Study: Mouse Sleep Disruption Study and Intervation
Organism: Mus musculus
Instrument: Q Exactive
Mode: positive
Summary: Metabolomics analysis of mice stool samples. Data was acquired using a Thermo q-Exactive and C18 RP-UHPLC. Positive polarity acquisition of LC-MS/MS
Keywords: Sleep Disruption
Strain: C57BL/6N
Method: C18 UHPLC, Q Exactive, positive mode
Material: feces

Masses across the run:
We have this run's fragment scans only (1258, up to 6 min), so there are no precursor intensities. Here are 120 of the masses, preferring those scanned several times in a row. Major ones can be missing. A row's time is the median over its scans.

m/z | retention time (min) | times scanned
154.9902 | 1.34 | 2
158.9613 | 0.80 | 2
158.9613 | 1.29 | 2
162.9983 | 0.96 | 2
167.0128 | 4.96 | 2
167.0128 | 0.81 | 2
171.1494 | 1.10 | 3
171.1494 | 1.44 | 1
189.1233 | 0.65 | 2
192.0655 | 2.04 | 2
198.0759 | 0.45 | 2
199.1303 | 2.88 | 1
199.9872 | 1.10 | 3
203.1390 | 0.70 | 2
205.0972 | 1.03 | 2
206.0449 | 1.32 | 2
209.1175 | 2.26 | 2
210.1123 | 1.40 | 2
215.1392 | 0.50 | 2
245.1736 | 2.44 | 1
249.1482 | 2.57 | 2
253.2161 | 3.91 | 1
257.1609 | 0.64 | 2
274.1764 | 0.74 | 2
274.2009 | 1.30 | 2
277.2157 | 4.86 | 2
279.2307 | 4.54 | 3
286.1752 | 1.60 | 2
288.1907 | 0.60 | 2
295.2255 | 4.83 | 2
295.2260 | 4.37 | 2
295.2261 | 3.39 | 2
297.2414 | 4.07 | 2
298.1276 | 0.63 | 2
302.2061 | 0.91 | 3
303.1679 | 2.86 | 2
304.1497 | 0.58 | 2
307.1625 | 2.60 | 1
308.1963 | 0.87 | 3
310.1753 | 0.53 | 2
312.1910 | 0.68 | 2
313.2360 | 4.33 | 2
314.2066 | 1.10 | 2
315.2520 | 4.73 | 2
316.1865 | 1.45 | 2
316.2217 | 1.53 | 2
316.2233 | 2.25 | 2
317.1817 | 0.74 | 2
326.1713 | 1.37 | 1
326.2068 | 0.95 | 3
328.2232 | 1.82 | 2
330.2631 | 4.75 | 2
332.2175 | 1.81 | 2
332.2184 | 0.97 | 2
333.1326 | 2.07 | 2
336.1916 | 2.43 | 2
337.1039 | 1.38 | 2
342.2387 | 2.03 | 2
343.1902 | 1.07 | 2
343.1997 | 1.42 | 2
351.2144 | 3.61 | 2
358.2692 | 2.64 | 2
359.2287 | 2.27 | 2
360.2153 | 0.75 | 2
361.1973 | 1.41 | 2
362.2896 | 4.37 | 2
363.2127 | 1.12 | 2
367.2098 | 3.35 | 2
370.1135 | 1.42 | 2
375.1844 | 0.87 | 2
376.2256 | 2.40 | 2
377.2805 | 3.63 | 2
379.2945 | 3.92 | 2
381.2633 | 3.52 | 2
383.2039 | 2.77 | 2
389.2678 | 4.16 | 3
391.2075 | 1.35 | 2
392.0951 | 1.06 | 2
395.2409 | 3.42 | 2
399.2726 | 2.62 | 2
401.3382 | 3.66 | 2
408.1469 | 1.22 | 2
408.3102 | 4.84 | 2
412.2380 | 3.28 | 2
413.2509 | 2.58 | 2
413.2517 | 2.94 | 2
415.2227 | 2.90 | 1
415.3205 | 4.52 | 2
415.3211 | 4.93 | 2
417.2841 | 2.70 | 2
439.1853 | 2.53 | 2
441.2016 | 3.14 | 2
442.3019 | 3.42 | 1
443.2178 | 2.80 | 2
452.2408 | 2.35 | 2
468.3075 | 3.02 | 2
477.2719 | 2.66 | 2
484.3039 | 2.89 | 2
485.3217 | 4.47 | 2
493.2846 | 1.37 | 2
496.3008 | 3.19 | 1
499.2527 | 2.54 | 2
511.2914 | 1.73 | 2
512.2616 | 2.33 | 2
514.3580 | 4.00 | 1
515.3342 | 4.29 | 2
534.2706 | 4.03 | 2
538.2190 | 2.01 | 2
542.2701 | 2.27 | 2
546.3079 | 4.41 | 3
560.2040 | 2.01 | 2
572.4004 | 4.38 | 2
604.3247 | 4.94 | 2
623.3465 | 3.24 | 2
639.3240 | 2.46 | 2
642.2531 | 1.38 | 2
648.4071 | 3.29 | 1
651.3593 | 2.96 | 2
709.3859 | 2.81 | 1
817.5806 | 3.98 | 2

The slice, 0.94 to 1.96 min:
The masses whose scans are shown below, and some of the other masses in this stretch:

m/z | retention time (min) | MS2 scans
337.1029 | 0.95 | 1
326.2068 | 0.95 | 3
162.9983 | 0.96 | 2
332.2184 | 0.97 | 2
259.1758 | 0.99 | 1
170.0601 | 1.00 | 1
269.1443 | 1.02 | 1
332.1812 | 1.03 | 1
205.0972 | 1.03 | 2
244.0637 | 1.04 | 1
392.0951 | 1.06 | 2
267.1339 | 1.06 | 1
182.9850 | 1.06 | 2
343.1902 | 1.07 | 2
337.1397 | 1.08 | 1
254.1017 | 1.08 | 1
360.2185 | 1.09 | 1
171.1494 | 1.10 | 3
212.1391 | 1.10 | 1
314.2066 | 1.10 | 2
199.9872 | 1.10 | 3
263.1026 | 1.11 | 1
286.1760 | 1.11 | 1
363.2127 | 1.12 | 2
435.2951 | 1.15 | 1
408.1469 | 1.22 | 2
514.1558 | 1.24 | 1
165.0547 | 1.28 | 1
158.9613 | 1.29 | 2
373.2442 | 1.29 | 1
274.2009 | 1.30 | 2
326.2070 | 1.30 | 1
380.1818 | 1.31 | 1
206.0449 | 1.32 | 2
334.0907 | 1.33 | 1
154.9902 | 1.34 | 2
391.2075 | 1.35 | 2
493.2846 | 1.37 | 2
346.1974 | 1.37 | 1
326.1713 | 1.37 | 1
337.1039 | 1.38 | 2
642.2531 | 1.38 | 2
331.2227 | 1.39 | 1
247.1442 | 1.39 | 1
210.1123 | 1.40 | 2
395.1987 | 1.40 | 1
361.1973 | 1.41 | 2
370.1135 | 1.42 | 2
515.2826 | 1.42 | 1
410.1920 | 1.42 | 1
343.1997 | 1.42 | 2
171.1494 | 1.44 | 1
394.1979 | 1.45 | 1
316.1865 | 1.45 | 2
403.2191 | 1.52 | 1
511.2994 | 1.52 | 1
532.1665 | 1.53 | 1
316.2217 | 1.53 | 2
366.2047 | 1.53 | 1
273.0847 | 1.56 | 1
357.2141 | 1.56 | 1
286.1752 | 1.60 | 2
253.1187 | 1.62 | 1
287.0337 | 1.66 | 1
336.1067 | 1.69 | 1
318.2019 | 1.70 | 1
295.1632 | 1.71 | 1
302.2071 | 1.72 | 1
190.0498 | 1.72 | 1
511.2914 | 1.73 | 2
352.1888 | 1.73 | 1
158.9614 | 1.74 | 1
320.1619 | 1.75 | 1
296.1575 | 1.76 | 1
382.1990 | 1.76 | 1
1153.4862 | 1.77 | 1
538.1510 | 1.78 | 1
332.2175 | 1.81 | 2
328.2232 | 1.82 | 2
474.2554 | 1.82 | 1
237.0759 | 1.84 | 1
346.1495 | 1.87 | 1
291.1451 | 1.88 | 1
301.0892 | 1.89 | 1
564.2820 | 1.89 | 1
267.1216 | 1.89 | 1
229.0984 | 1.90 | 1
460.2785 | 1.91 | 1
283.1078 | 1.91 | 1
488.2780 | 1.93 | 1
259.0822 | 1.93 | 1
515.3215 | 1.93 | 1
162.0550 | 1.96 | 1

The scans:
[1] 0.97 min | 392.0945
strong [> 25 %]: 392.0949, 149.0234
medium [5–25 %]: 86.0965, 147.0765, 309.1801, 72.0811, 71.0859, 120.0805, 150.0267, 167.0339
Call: Small ions: 120.0805 C8H10N+, 86.0965 C5H12N+, 72.0811 C4H10N+, 71.0859 C5H11+.

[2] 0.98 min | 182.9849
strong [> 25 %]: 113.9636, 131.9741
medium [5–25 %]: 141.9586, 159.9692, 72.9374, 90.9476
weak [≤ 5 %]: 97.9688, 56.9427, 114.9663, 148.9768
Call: Reads as inorganic or metal-containing ion. Estimated probability 0.80.

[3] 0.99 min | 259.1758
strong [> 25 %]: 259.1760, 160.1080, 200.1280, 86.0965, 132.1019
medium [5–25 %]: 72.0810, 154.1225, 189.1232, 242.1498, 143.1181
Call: Likely formula C11H22N4O3 ([M+H]+, ion C11H23N4O3+). Estimated probability 0.99. Class: Carboxylic acids and derivatives.
Peak formulas, by exact mass:
- m/z 72.0810 C4H10N+
- m/z 86.0965 C5H12N+
- m/z 132.1019 C6H14NO2+
- m/z 143.1181 C7H15N2O+
- m/z 154.1225 C9H16NO+
- m/z 160.1080 C6H14N3O2+ loss of C5H9NO
- m/z 189.1232 C8H17N2O3+ loss of C3H6N2
- m/z 200.1280 C10H18NO3+ loss of CH5N3
- m/z 242.1498 C11H20N3O3+ loss of NH3
- m/z 259.1760 precursor
Possible structures for C11H22N4O3 [M+H]+ (probability):
- CC(C)C(NC(=O)CCCCNC(=N)N)C(=O)O (in silico): 0.19
- not listed: 0.81

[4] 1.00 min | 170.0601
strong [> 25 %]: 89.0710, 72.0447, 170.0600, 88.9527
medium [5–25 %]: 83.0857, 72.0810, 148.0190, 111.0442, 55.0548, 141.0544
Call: Ion formula probably C11H8NO+. This spectrum alone may not be enough to confirm it. Some main peaks are unassigned, so the spectrum may be mixed.

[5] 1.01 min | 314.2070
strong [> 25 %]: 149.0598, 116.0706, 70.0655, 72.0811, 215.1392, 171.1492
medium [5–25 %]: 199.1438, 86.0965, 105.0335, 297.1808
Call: Likely formula C15H27N3O4 ([M+H]+, ion C15H28N3O4+). Estimated probability 0.74.
Peak formulas, by exact mass:
- m/z 70.0655 C4H8N+
- m/z 72.0811 C4H10N+
- m/z 86.0965 C5H12N+
- m/z 105.0335 C7H5O+
- m/z 116.0706 C5H10NO2+
- m/z 149.0598 C9H9O2+
- m/z 171.1492 C9H19N2O+
- m/z 199.1438 C10H19N2O2+
- m/z 215.1392 C10H19N2O3+ loss of C5H9NO
- m/z 297.1808 C15H25N2O4+ loss of NH3

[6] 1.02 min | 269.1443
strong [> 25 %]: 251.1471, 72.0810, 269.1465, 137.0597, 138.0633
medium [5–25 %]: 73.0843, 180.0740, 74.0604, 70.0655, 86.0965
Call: Small ions: 86.0965 C5H12N+, 74.0604 C3H8NO+, 72.0810 C4H10N+, 70.0655 C4H8N+.

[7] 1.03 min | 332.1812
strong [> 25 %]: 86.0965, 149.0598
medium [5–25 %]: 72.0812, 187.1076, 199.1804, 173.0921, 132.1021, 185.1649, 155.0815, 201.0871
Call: Likely formula C14H25N3O6 ([M+H]+, ion C14H26N3O6+). Estimated probability 0.99.
Peak formulas, by exact mass:
- m/z 72.0812 C4H10N+
- m/z 86.0965 C5H12N+
- m/z 132.1021 C6H14NO2+
- m/z 149.0598 C9H9O2+
- m/z 155.0815 C7H11N2O2+
- m/z 173.0921 C7H13N2O3+
- m/z 185.1649 C10H21N2O+
- m/z 187.1076 C8H15N2O3+
- m/z 199.1804 C11H23N2O+
- m/z 201.0871 C8H13N2O4+

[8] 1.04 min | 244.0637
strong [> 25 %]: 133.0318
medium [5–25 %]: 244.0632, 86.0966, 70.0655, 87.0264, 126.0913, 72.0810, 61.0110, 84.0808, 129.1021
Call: Formula candidates: C10H14NO4S+ 0.73. The first would be C10H13NO4S as [M+H]+. Assuming C10H14NO4S+: assigned ions: 133.0318 C5H9O2S+, 126.0913 C7H12NO+, 87.0264 C4H7S+, 84.0808 C5H10N+, 72.0810 C4H10N+, 70.0655 C4H8N+, 61.0110 C2H5S+.

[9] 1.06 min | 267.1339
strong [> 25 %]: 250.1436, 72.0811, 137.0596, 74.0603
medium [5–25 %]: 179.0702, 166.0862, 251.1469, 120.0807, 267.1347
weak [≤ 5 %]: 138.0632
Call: Ion formula probably C13H19N2O4+. Estimated probability 0.64.
Peak formulas, by exact mass:
- m/z 72.0811 C4H10N+
- m/z 74.0603 C3H8NO+
- m/z 120.0807 C8H10N+
- m/z 137.0596 C8H9O2+
- m/z 166.0862 C9H12NO2+
- m/z 179.0702 C10H11O3+ loss of C3H8N2O
- m/z 267.1347 precursor

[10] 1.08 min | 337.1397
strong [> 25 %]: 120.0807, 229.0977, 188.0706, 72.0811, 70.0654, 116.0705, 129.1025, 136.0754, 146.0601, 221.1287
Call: Likely formula C16H20N2O6 ([M+H]+, ion C16H21N2O6+). This scan alone may not settle the call. Estimated probability 0.84.
Peak formulas, by exact mass:
- m/z 70.0654 C4H8N+
- m/z 72.0811 C4H10N+
- m/z 116.0705 C5H10NO2+
- m/z 120.0807 C8H10N+
- m/z 129.1025 C6H13N2O+
- m/z 136.0754 C8H10NO+
- m/z 146.0601 C9H8NO+
- m/z 188.0706 C11H10NO2+
- m/z 221.1287 C12H17N2O2+
- m/z 229.0977 C13H13N2O2+

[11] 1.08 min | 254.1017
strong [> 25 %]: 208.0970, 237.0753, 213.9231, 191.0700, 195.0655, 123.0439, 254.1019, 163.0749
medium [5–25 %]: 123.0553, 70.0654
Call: Likely formula C12H15NO5 ([M+H]+, ion C12H16NO5+). Estimated probability 0.80. Class: Carboxylic acids and derivatives.
Peak formulas, by exact mass:
- m/z 70.0654 C4H8N+
- m/z 123.0439 C7H7O2+
- m/z 163.0749 C10H11O2+ loss of C2H5NO3
- m/z 191.0700 C11H11O3+ loss of CH5NO2
- m/z 195.0655 C10H11O4+ loss of C2H5NO
- m/z 208.0970 C11H14NO3+ loss of CH2O2
- m/z 237.0753 C12H13O5+ loss of NH3
- m/z 254.1019 precursor
Possible structures for C12H15NO5 [M+H]+ (probability):
- 2-amino-3-[4-[(1S)-1-carboxyethoxy]phenyl]propanoic acid, CC(Oc1ccc(CC(N)C(=O)O)cc1)C(=O)O: 0.21
- not listed: 0.79

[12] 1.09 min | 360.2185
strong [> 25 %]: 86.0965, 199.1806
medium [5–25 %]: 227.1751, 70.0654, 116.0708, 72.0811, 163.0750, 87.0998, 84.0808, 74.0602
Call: Small ions: 116.0708 C5H10NO2+, 86.0965 C5H12N+, 84.0808 C5H10N+, 74.0602 C3H8NO+, 72.0811 C4H10N+, 70.0654 C4H8N+.

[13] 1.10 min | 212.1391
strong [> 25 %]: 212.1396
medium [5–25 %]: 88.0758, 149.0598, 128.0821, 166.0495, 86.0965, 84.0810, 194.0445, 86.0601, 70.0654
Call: Ion formula probably C10H18N3O2+. This spectrum alone may not be enough to confirm it. Estimated probability 0.76.
Peak formulas, by exact mass:
- m/z 70.0654 C4H8N+
- m/z 84.0810 C5H10N+
- m/z 86.0601 C4H8NO+
- m/z 86.0965 C5H12N+
- m/z 88.0758 C4H10NO+
- m/z 128.0821 C5H10N3O+ loss of C5H8O
- m/z 212.1396 precursor
Possible structures (probability):
- O=C1C2CCCN2C(=O)C2CCCN12 as [M+NH4]+: 0.14
- NCCCC1NC(=O)C2CCCN2C1=O as [M+H]+: 0.11
- C=CCC1NC(=O)C2CCCN2C1=O as [M+NH4]+: 0.03
- not listed: 0.72

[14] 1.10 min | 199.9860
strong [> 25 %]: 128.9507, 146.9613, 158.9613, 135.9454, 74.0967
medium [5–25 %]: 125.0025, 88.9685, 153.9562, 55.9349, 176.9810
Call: Reads as inorganic or metal-containing ion. Estimated probability 0.80.

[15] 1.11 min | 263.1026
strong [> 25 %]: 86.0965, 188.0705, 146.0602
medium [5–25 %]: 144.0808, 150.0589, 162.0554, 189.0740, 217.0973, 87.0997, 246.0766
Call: Likely formula C13H14N2O4 ([M+H]+, ion C13H15N2O4+). Estimated probability 0.98.
Peak formulas, by exact mass:
- m/z 144.0808 C10H10N+
- m/z 146.0602 C9H8NO+
- m/z 162.0554 C9H8NO2+
- m/z 188.0705 C11H10NO2+ loss of C2H5NO2
- m/z 217.0973 C12H13N2O2+ loss of CH2O2
- m/z 246.0766 C13H12NO4+ loss of NH3

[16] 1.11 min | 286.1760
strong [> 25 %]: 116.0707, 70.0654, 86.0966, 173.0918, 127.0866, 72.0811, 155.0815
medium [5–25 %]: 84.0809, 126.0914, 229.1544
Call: Likely formula C13H23N3O4 ([M+H]+, ion C13H24N3O4+). Estimated probability 0.95.
Peak formulas, by exact mass:
- m/z 70.0654 C4H8N+
- m/z 72.0811 C4H10N+
- m/z 84.0809 C5H10N+
- m/z 86.0966 C5H12N+
- m/z 116.0707 C5H10NO2+
- m/z 126.0914 C7H12NO+
- m/z 127.0866 C6H11N2O+
- m/z 155.0815 C7H11N2O2+
- m/z 173.0918 C7H13N2O3+
- m/z 229.1544 C11H21N2O3+ loss of C2H3NO
Possible structures for C13H23N3O4 [M+H]+ (probability):
- Gly-Pro-Ile, CCC(C)C(NC(=O)C1CCCN1C(=O)CN)C(=O)O: 0.15
- Gly-Pro-Leu, CC(C)CC(NC(=O)C1CCCN1C(=O)CN)C(=O)O: 0.10
- not listed: 0.75

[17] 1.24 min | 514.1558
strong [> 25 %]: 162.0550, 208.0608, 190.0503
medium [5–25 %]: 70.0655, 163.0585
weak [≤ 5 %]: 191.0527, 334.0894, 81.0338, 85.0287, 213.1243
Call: The ion is C22H28NO13+. Estimated probability 0.97.
Peak formulas, by exact mass:
- m/z 70.0655 C4H8N+
- m/z 81.0338 C5H5O+
- m/z 162.0550 C9H8NO2+
- m/z 190.0503 C10H8NO3+
- m/z 208.0608 C10H10NO4+

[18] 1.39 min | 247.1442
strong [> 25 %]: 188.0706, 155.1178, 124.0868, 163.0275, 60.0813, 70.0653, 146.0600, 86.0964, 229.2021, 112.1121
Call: Ion formula probably C14H19N2O2+. Estimated probability 0.84.
Peak formulas, by exact mass:
- m/z 60.0813 C3H10N+
- m/z 70.0653 C4H8N+
- m/z 86.0964 C5H12N+
- m/z 112.1121 C7H14N+
- m/z 146.0600 C9H8NO+
- m/z 155.1178 C8H15N2O+ loss of C6H4O
- m/z 188.0706 C11H10NO2+ loss of C3H9N

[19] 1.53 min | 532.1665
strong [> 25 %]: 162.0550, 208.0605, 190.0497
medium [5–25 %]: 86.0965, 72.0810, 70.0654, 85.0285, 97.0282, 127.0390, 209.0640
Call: Likely formula C22H29NO14 ([M+H]+, ion C22H30NO14+). Estimated probability 0.92.
Peak formulas, by exact mass:
- m/z 70.0654 C4H8N+
- m/z 72.0810 C4H10N+
- m/z 85.0285 C4H5O2+
- m/z 86.0965 C5H12N+
- m/z 97.0282 C5H5O2+
- m/z 127.0390 C6H7O3+
- m/z 162.0550 C9H8NO2+
- m/z 190.0497 C10H8NO3+
- m/z 208.0605 C10H10NO4+

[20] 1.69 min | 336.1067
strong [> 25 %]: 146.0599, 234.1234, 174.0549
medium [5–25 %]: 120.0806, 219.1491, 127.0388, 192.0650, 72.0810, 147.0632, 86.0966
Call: The ion is C16H18NO7+. Estimated probability 1.00.
Peak formulas, by exact mass:
- m/z 72.0810 C4H10N+
- m/z 86.0966 C5H12N+
- m/z 120.0806 C8H10N+
- m/z 127.0388 C6H7O3+
- m/z 146.0599 C9H8NO+
- m/z 174.0549 C10H8NO2+
- m/z 192.0650 C10H10NO3+
- m/z 234.1234 C14H18O3+•
Possible structures for C16H19NO8 [M+H-H2O]+ (probability):
- 2-oxindole-3-acetyl-glucose, O=C(CC1C(=O)Nc2ccccc21)OC1OC(CO)C(O)C(O)C1O: 0.08
- O=C(CC1C(=O)Nc2ccccc21)OCC1OC(O)C(O)C(O)C1O (in silico): 0.05
- not listed: 0.87

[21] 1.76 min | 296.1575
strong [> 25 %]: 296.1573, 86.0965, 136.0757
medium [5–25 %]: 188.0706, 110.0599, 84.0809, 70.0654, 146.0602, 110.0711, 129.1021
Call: Likely formula C12H23N3O4 ([M+Na]+, ion C12H23N3NaO4+). Another ion of the same compound would help confirm this. Estimated probability 0.92.
Peak formulas, by exact mass:
- m/z 70.0654 C4H8N+
- m/z 84.0809 C5H10N+
- m/z 86.0965 C5H12N+
- m/z 110.0599 C6H8NO+
- m/z 110.0711 C5H8N3+
- m/z 129.1021 C6H13N2O+
- m/z 136.0757 C8H10NO+
- m/z 146.0602 C9H8NO+
- m/z 296.1573 precursor

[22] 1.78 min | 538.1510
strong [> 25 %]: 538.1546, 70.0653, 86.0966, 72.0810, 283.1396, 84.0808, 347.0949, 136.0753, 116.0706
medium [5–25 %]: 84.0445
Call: Formula candidates: C19H28N3O15+ 0.12. Small ions: 116.0706 C5H10NO2+, 86.0966 C5H12N+, 84.0808 C5H10N+, 84.0445 C4H6NO+, 72.0810 C4H10N+, 70.0653 C4H8N+.

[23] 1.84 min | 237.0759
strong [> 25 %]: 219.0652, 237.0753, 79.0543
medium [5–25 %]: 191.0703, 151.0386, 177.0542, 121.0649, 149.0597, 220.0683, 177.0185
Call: The ion is C12H13O5+. Estimated probability 1.00.
Peak formulas, by exact mass:
- m/z 79.0543 C6H7+
- m/z 121.0649 C8H9O+
- m/z 149.0597 C9H9O2+ loss of C3H4O3
- m/z 151.0386 C8H7O3+ loss of C4H6O2
- m/z 177.0185 C9H5O4+ loss of C3H8O
- m/z 177.0542 C10H9O3+ loss of C2H4O2
- m/z 191.0703 C11H11O3+ loss of CH2O2
- m/z 219.0652 C12H11O4+ loss of H2O
- m/z 237.0753 precursor

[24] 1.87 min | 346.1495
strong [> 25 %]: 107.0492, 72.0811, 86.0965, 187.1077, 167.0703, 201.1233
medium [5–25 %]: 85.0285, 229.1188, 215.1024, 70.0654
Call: The ion is C15H24NO8+. Estimated probability 0.96.
Peak formulas, by exact mass:
- m/z 85.0285 C4H5O2+
- m/z 107.0492 C7H7O+
- m/z 167.0703 C9H11O3+

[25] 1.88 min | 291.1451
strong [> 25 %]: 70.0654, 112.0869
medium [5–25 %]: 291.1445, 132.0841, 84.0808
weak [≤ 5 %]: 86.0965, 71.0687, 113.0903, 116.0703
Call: Formula candidates: C14H19N4O3+ 0.72. The first would be C14H18N4O3 as [M+H]+. Assuming C14H19N4O3+: peaks explained: 112.0869 C5H10N3+, 84.0808 C5H10N+, 70.0654 C4H8N+.

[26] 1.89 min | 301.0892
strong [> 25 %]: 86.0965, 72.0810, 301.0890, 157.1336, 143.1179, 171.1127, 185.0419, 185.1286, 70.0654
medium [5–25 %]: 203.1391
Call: Small ions: 86.0965 C5H12N+, 72.0810 C4H10N+, 70.0654 C4H8N+.

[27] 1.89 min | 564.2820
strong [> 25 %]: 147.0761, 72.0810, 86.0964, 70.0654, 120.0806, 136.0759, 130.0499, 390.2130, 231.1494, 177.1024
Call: Small ions: 147.0761 C5H11N2O3+, 136.0759 C8H10NO+, 130.0499 C5H8NO3+, 120.0806 C8H10N+, 86.0964 C5H12N+, 72.0810 C4H10N+, 70.0654 C4H8N+.

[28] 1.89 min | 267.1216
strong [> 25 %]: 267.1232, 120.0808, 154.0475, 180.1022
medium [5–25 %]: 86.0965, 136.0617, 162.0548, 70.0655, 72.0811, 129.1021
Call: Small ions: 120.0808 C8H10N+, 86.0965 C5H12N+, 72.0811 C4H10N+, 70.0655 C4H8N+.

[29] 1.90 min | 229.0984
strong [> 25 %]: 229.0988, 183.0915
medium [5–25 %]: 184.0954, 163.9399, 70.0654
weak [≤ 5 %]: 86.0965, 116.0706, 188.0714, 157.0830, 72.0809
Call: Ion formula probably C13H13N2O2+. Estimated probability 0.76.
Peak formulas, by exact mass:
- m/z 70.0654 C4H8N+
- m/z 183.0915 C12H11N2+ loss of CH2O2
- m/z 188.0714 C11H10NO2+ loss of C2H3N
- m/z 229.0988 precursor
Possible structures for C13H12N2O2 [M+H]+ (probability):
- CC1=NC(C(=O)O)Cc2c1[nH]c1ccccc21: 0.32
- not listed: 0.68

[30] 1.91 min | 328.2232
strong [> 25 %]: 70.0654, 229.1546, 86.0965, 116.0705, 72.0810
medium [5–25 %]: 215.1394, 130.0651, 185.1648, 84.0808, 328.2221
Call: Likely formula C16H29N3O4 ([M+H]+, ion C16H30N3O4+). Estimated probability 0.96.
Peak formulas, by exact mass:
- m/z 70.0654 C4H8N+
- m/z 72.0810 C4H10N+
- m/z 84.0808 C5H10N+
- m/z 86.0965 C5H12N+
- m/z 116.0705 C5H10NO2+
- m/z 130.0651 C9H8N+
- m/z 185.1648 C10H21N2O+
- m/z 215.1394 C10H19N2O3+
- m/z 229.1546 C11H21N2O3+ loss of C5H9NO
- m/z 328.2221 precursor
Possible structures for C16H29N3O4 [M+H]+ (probability):
- Ile-Val-Pro, CCC(C)C(N)C(=O)NC(C(=O)N1CCCC1C(=O)O)C(C)C: 0.14
- Leu-Val-Pro, CC(C)CC(N)C(=O)NC(C(=O)N1CCCC1C(=O)O)C(C)C: 0.06
- Val-Ile-Pro, CCC(C)C(NC(=O)C(N)C(C)C)C(=O)N1CCCC1C(=O)O: 0.06
- not listed: 0.74

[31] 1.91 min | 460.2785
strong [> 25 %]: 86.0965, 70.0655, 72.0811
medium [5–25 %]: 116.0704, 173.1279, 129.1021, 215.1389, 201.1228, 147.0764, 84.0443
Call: Likely formula C20H37N5O7 ([M+H]+, ion C20H38N5O7+). This scan alone may not settle the call. Estimated probability 0.88.
Peak formulas, by exact mass:
- m/z 70.0655 C4H8N+
- m/z 72.0811 C4H10N+
- m/z 84.0443 C4H6NO+
- m/z 86.0965 C5H12N+
- m/z 116.0704 C5H10NO2+
- m/z 129.1021 C6H13N2O+
- m/z 147.0764 C5H11N2O3+
- m/z 173.1279 C8H17N2O2+
- m/z 201.1228 C9H17N2O3+
- m/z 215.1389 C10H19N2O3+

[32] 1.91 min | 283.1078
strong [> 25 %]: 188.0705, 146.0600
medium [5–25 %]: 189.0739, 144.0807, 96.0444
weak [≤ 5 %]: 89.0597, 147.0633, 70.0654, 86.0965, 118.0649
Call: The ion is C16H15N2O3+. This scan alone may not settle the call. Estimated probability 0.92.
Peak formulas, by exact mass:
- m/z 70.0654 C4H8N+
- m/z 96.0444 C5H6NO+
- m/z 144.0807 C10H10N+
- m/z 146.0600 C9H8NO+
- m/z 188.0705 C11H10NO2+ loss of C5H5NO
Possible structures for C16H15N2O3 [M]+ (probability):
- O=C(O)C(Cc1c[nH]c2ccccc12)[n+]1cccc(O)c1 (in silico): 0.18
- not listed: 0.82

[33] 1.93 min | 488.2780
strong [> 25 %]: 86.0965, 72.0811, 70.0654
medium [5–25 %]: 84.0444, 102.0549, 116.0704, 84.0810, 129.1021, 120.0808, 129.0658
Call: Small ions: 129.0658 C5H9N2O2+, 120.0808 C8H10N+, 116.0704 C5H10NO2+, 102.0549 C4H8NO2+, 86.0965 C5H12N+, 84.0810 C5H10N+, 84.0444 C4H6NO+, 72.0811 C4H10N+, 70.0654 C4H8N+.

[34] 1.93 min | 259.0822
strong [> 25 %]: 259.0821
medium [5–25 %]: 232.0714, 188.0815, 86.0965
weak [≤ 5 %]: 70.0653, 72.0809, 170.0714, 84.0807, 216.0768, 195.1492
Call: Likely formula C12H10N4O3 ([M+H]+, ion C12H11N4O3+). Estimated probability 0.81. Class: Pteridines and derivatives.
Peak formulas, by exact mass:
- m/z 170.0714 C10H8N3+ loss of C2H3NO3
- m/z 188.0815 C10H10N3O+ loss of C2HNO2
- m/z 216.0768 C11H10N3O2+ loss of HNCO
- m/z 232.0714 C11H10N3O3+ loss of HCN
- m/z 259.0821 precursor
Possible structures for C12H10N4O3 [M+H]+ (probability):
- 11-hydroxylumichrome, Cc1cc2nc3[nH]c(=O)[nH]c(=O)c3nc2cc1CO: 0.17
- 8-methoxy-7-methyl-1H-benzo[g]pteridine-2,4-dione, COc1cc2nc3[nH]c(=O)[nH]c(=O)c3nc2cc1C: 0.04
- 8-(hydroxymethyl)-7-methyl-1H-benzo[g]pteridine-2,4-dione, Cc1cc2nc3c(=O)[nH]c(=O)nc-3[nH]c2cc1CO (in silico): 0.03
- not listed: 0.76

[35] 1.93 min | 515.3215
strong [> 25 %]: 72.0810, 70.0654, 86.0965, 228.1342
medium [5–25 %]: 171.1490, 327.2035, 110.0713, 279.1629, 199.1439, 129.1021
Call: Small ions: 86.0965 C5H12N+, 72.0810 C4H10N+, 70.0654 C4H8N+.

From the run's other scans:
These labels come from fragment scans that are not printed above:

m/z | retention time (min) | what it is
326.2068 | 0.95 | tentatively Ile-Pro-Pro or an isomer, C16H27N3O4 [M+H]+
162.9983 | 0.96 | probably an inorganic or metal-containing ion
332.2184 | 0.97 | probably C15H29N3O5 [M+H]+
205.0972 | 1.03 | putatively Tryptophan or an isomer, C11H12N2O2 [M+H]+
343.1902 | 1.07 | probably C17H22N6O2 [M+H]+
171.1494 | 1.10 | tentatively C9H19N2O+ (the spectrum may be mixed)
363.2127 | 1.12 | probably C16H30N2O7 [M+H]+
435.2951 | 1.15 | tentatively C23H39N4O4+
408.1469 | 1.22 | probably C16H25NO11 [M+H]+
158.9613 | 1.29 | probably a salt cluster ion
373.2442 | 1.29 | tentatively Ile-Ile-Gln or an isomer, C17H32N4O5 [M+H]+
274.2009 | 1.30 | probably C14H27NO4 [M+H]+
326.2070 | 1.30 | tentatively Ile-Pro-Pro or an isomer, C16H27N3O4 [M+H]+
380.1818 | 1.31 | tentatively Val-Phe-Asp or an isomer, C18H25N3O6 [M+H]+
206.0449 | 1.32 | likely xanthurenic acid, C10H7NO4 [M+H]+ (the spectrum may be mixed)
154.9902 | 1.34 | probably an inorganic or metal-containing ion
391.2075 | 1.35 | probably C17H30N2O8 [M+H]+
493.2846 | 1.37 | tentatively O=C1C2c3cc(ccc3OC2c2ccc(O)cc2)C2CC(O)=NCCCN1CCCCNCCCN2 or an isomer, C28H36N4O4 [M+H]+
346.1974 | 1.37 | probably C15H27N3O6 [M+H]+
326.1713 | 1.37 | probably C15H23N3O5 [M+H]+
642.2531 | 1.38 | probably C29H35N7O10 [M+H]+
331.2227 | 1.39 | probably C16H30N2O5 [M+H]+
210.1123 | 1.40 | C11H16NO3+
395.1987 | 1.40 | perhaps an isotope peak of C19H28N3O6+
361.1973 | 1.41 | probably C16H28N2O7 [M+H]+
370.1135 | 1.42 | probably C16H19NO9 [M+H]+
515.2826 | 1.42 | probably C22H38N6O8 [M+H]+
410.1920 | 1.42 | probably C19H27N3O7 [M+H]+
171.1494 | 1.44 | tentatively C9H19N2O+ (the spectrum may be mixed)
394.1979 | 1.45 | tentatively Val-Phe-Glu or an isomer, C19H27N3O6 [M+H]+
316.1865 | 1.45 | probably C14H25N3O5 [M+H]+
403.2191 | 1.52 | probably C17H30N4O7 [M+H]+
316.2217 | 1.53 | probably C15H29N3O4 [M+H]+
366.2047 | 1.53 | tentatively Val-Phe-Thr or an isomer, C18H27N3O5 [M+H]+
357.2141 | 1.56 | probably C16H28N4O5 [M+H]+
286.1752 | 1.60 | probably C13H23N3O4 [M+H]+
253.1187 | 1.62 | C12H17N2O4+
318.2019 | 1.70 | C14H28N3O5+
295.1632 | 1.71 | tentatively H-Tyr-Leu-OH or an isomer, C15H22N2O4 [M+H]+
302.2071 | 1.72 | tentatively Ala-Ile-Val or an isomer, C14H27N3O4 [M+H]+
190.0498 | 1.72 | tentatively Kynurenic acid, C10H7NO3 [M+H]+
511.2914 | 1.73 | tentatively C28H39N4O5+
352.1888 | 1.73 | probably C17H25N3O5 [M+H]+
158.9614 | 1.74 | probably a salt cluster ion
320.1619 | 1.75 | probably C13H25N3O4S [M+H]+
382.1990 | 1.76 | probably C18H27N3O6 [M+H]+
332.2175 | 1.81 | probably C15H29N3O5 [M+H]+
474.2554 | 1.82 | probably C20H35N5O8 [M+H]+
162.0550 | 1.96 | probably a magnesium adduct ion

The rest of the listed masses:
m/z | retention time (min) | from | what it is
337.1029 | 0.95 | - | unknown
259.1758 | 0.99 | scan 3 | probably C11H22N4O3 [M+H]+
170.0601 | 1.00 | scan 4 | tentatively C11H8NO+ (the spectrum may be mixed)
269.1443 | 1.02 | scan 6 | unknown
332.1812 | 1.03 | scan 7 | probably C14H25N3O6 [M+H]+
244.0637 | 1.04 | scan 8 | unknown
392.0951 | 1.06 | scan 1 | unknown
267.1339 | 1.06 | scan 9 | tentatively C13H19N2O4+
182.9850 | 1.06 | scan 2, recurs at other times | probably an inorganic or metal-containing ion (perhaps background, or a peak's tail)
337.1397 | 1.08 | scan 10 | probably C16H20N2O6 [M+H]+
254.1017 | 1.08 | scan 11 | probably C12H15NO5 [M+H]+
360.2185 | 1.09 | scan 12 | unknown
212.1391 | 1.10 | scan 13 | tentatively C10H18N3O2+
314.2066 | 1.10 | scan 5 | probably C15H27N3O4 [M+H]+
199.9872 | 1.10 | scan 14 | probably an inorganic or metal-containing ion
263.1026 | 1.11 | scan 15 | probably C13H14N2O4 [M+H]+
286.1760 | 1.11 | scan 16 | probably C13H23N3O4 [M+H]+
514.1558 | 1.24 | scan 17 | C22H28NO13+
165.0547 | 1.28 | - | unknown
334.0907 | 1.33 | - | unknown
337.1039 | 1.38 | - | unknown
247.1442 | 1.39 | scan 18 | tentatively C14H19N2O2+
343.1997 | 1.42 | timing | probably [M+NH4]+ of the molecule that gives 326.1713 (C15H23N3O5)
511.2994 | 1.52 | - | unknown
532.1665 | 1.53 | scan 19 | probably C22H29NO14 [M+H]+
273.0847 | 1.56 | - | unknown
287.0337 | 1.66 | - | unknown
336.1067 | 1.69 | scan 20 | C16H18NO7+
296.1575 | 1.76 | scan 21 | probably C12H23N3O4 [M+Na]+
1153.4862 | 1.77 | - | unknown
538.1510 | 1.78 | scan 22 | unknown
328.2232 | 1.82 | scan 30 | probably C16H29N3O4 [M+H]+
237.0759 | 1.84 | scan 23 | C12H13O5+
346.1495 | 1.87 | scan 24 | C15H24NO8+
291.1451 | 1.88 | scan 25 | unknown
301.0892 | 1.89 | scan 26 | unknown
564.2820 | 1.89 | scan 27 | unknown
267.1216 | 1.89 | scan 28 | unknown
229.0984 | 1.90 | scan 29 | tentatively C13H13N2O2+
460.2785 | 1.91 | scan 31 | probably C20H37N5O7 [M+H]+
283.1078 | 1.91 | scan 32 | probably C16H15N2O3+
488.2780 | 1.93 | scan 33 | unknown
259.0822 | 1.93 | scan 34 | probably C12H10N4O3 [M+H]+
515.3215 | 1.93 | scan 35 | unknown

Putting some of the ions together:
- At 1.37 min, 2 masses probably come from one molecule, C15H23N3O5: 326.1713 [M+H]+ and 343.1997 [M+NH4]+.